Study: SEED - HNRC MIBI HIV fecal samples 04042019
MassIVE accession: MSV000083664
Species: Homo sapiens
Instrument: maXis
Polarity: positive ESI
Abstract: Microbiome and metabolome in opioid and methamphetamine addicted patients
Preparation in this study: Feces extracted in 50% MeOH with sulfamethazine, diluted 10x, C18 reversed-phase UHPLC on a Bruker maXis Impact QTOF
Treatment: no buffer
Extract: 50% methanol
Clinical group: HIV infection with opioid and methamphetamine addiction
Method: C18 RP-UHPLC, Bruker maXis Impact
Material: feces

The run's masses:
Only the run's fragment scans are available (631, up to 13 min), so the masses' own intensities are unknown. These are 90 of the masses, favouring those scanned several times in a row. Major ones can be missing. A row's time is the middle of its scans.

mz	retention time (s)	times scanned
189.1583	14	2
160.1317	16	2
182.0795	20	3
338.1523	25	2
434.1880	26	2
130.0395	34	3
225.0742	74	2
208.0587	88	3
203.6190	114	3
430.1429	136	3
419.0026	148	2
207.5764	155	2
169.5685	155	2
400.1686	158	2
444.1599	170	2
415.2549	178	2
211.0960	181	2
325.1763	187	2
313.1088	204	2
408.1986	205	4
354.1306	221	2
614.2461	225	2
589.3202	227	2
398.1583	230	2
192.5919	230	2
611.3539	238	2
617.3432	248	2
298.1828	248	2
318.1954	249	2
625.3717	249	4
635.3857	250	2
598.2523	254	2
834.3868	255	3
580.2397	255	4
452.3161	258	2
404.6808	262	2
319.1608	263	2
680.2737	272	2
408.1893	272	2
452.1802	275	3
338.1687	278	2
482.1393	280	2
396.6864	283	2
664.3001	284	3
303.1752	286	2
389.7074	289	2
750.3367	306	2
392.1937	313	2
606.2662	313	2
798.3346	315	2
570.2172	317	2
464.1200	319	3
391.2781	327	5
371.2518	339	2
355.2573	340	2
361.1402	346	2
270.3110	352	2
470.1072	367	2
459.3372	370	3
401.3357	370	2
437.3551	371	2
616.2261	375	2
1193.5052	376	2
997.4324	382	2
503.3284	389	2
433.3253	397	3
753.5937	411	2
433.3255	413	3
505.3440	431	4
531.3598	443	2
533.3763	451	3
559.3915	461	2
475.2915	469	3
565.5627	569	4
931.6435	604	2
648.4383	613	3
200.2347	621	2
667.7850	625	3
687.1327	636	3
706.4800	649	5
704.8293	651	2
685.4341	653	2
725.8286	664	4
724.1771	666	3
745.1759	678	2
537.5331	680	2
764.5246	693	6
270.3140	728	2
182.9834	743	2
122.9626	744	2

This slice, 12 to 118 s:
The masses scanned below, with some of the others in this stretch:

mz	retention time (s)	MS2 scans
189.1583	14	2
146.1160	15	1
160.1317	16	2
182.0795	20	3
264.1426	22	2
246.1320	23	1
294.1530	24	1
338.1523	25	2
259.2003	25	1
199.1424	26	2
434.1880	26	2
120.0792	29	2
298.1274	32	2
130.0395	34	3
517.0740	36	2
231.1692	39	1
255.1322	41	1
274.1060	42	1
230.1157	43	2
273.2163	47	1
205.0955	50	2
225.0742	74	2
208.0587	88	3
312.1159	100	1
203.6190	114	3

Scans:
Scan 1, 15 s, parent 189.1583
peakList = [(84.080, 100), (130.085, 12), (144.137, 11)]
[M+H]+ of Nepsilon,nepsilon,nepsilon-trimethyllysine (C9H20N2O2); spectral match. C[N+](C)(C)CCCCC(N)C(=O)[O-]. Class: Carboxylic acids and derivatives.
Assigned peaks: 84.080: C5H10N+; 144.137: C8H18NO+ (loss of CH3NO)

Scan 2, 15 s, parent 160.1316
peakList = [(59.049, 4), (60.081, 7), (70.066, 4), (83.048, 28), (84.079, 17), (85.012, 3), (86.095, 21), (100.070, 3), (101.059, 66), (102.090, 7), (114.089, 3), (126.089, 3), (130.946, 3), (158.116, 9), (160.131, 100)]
Neutral losses: C3H9N to 101.059. Fragments with one fitting formula: 60.081 C3H10N+, 59.049 C3H7O+.

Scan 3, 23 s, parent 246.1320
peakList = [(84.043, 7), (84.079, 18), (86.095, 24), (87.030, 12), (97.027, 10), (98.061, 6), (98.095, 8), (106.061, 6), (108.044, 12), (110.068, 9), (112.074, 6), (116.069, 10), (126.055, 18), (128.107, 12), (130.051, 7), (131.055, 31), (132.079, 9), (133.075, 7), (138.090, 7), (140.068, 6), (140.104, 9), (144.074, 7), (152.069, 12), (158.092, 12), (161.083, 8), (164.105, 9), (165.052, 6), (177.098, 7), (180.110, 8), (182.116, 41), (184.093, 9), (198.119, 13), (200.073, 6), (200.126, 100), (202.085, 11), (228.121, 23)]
Ion formula probably C11H20NO5+. A better scan would help confirm this.

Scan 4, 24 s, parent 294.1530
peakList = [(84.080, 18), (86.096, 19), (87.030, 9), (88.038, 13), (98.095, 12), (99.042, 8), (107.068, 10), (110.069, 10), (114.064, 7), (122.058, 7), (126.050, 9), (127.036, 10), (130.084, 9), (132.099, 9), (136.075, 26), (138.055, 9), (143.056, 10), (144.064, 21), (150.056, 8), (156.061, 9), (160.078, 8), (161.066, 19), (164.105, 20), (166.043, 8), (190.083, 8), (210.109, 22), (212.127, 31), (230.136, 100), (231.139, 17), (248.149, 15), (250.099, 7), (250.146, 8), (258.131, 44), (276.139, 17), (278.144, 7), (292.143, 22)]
Ion formula probably C12H24NO7+.

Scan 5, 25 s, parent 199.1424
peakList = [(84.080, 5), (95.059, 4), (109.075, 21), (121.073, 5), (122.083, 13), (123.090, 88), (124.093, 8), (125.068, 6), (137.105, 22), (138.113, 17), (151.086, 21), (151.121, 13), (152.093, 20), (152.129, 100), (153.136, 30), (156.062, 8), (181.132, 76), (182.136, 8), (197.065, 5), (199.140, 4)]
Ion formula probably C10H19N2O2+. A better scan would help confirm this.
Assigned peaks: 84.080: C5H10N+; 95.059: C5H7N2+; 109.075: C6H9N2+ (loss of C4H10O2); 151.086: C8H11N2O+; 181.132: C10H17N2O+ (loss of H2O)

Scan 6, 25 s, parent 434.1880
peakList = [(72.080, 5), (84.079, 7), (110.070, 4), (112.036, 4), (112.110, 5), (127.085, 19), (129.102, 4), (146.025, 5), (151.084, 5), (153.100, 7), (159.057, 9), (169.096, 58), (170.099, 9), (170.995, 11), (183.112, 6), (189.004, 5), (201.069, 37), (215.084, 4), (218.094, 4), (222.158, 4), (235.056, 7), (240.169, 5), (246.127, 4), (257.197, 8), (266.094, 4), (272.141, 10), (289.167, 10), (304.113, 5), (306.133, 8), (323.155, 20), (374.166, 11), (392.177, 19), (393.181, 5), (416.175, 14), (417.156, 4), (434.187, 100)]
Likely formula C17H31N5O4S2 ([M+H]+, ion C17H32N5O4S2+). Likely class: Carboxylic acids and derivatives.
Assigned peaks: 72.080: C4H10N+; 84.079: C5H10N+; 110.070: C5H8N3+; 129.102: C6H13N2O+; 183.112: C9H15N2O2+; 189.004: C7H9O2S2+; 222.158: C12H20N3O+; 240.169: C12H22N3O2+; 246.127: C10H20N3O2S+; 257.197: C12H25N4O2+; 374.166: C15H28N5O2S2+ (loss of C2H4O2); 392.177: C15H30N5O3S2+ (loss of C2H2O); 416.175: C17H30N5O3S2+ (loss of H2O); 434.187: C17H32N5O4S2+ precursor

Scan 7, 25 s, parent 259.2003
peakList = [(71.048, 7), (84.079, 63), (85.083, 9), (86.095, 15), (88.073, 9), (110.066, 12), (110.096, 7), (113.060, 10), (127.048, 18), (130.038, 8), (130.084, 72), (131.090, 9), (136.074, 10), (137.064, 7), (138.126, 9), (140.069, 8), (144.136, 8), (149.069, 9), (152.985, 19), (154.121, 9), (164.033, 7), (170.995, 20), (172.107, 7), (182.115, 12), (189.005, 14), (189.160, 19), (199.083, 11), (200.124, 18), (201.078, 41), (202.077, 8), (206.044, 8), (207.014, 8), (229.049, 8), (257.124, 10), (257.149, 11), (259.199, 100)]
Ion formula probably C13H27N2O3+. This spectrum alone may not be enough to confirm it. Much of the strong signal is not assigned to this ion.

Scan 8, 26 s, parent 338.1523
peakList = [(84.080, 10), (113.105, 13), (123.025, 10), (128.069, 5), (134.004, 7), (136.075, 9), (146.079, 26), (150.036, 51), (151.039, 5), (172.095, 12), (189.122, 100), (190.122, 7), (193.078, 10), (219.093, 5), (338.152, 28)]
Likely formula C16H23N3O3S ([M+H]+, ion C16H24N3O3S+).
Assigned peaks: 84.080: C5H10N+; 123.025: C7H7S+; 128.069: C6H10NO2+; 136.075: C8H10NO+; 150.036: C8H8NS+; 189.122: C8H17N2O3+; 193.078: C10H13N2S+; 219.093: C12H15N2S+; 338.152: C16H24N3O3S+ precursor

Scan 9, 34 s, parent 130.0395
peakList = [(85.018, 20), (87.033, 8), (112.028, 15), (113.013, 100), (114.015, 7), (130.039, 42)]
Neutral losses: NH3 to 113.013, H2O to 112.028, CH3NO to 85.018. Ranked ion formulas (unconfirmed): C7H4N3+ 0.15.

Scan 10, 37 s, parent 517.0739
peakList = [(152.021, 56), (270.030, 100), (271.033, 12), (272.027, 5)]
Ion formula probably C16H20F2N6NaO6S2+.

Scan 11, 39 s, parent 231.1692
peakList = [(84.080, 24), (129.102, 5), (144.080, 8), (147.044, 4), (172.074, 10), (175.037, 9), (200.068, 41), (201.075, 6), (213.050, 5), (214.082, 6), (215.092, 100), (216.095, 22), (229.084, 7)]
The ion is C11H23N2O3+. A better scan would help confirm this. Much of the strong signal is not assigned to this ion.

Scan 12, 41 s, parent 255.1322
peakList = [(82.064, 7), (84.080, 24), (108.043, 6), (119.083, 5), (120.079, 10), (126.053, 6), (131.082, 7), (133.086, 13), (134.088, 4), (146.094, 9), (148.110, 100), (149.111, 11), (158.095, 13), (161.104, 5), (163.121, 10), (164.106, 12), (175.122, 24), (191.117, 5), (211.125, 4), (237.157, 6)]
[M+H]+ of C12H18N2O4; a weak lead is pyrraline, NC(CCCCn1c(C=O)ccc1CO)C(=O)O or something close to it. A better scan would help confirm this.
Structure candidates for C12H18N2O4 [M+H]+, most likely first: pyrraline, NC(CCCCn1c(C=O)ccc1CO)C(=O)O: 0.28; other: 0.72
Assigned peaks: 82.064: C5H8N+; 84.080: C5H10N+; 108.043: C6H6NO+; 120.079: C8H10N+; 131.082: C5H11N2O2+; 133.086: C6H13O3+; 163.121: C10H15N2+ (loss of C2H4O4); 164.106: C10H14NO+ (loss of C2H5NO3); 175.122: C11H15N2+ (loss of CH4O4); 191.117: C11H15N2O+ (loss of CH2O2 + H2O)

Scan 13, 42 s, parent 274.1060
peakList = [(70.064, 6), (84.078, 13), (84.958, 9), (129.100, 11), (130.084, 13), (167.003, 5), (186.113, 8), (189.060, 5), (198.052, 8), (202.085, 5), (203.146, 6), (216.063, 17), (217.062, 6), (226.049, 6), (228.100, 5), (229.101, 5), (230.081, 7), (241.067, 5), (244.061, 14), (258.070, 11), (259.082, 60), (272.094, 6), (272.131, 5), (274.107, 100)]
Ion formula probably C15H16NO4+.

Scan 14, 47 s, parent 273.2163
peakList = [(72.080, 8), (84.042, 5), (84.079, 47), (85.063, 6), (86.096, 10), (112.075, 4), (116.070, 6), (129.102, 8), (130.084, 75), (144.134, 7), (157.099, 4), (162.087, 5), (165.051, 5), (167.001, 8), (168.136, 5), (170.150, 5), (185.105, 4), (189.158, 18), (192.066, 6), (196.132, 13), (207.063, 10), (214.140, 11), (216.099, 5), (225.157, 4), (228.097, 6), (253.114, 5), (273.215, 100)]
Fragments with one fitting formula: 116.070 C5H10NO2+, 86.096 C5H12N+, 72.080 C4H10N+.

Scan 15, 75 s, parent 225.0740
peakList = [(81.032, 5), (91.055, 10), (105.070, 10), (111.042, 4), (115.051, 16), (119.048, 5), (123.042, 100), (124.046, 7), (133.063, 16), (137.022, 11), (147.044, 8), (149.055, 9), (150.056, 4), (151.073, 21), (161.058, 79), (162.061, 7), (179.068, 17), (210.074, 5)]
Neutral losses: CH2O2 to 179.068, CH2O2 + H2O to 161.058, C2H2O3 to 151.073. Fragments with one fitting formula: 105.070 C8H9+. Ranked ion formulas (unconfirmed): C9H14NaO5+ 0.15.

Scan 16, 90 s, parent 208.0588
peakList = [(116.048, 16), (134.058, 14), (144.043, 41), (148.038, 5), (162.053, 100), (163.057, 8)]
The ion is C10H10NO4+.

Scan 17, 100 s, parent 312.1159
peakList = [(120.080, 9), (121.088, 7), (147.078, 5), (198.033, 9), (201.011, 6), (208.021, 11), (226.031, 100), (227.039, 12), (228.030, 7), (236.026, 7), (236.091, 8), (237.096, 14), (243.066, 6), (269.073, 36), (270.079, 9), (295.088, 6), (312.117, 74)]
[M+H]+ of C17H17N3OS; best candidate, uncertain: 6-piperazin-1-ylbenzo[b][1,4]benzothiazepin-2-ol, Oc1ccc2c(c1)Sc1ccccc1C(N1CCNCC1)=N2. Likely class: Benzothiazepines.
Structure candidates for C17H17N3OS [M+H]+, most likely first: 6-piperazin-1-ylbenzo[b][1,4]benzothiazepin-2-ol, Oc1ccc2c(c1)Sc1ccccc1C(N1CCNCC1)=N2: 0.62; 6-piperazin-1-ylbenzo[b][1,4]benzothiazepin-9-ol, Oc1ccc2c(c1)Sc1ccccc1N=C2N1CCNCC1: 0.05; other: 0.33
Assigned peaks: 120.080: C8H10N+; 226.031: C13H8NOS+ (loss of C4H10N2); 269.073: C15H13N2OS+ (loss of C2H5N); 295.088: C17H15N2OS+ (loss of NH3); 312.117: C17H18N3OS+ precursor

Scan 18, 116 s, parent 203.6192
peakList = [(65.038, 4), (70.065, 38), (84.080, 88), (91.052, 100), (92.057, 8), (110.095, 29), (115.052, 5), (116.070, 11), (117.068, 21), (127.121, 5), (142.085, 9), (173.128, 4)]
No confident match or formula.

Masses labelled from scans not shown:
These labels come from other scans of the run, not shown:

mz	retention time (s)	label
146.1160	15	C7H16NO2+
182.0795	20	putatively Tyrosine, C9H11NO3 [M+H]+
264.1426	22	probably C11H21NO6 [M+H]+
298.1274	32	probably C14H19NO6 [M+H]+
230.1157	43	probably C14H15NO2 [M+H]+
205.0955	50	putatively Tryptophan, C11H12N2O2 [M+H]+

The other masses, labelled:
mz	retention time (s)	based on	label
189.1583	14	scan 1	putatively Nepsilon,nepsilon,nepsilon-trimethyllysine, C9H20N2O2 [M+H]+
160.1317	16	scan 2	unassigned
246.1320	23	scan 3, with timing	probably [M+H-H2O]+ of the molecule that gives 264.1426 (C11H21NO6)
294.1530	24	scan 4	tentatively C12H24NO7+
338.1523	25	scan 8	probably C16H23N3O3S [M+H]+
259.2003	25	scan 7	tentatively C13H27N2O3+ (the spectrum may be mixed)
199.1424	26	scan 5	tentatively C10H19N2O2+
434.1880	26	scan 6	probably C17H31N5O4S2 [M+H]+
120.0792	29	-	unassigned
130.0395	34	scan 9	unassigned
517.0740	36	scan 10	tentatively C16H20F2N6NaO6S2+
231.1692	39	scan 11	probably C11H23N2O3+ (the spectrum may be mixed)
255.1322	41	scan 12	tentatively pyrraline or an isomer, C12H18N2O4 [M+H]+
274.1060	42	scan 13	tentatively C15H16NO4+
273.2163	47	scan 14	unassigned
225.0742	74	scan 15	unassigned
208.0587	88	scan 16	probably C10H10NO4+
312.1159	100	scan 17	tentatively 6-piperazin-1-ylbenzo[b][1,4]benzothiazepin-2-ol, C17H17N3OS [M+H]+
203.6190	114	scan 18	unassigned

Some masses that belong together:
- At 22 s, 2 masses probably come from one molecule, C11H21NO6: 264.1426 [M+H]+ and 246.1320 [M+H-H2O]+.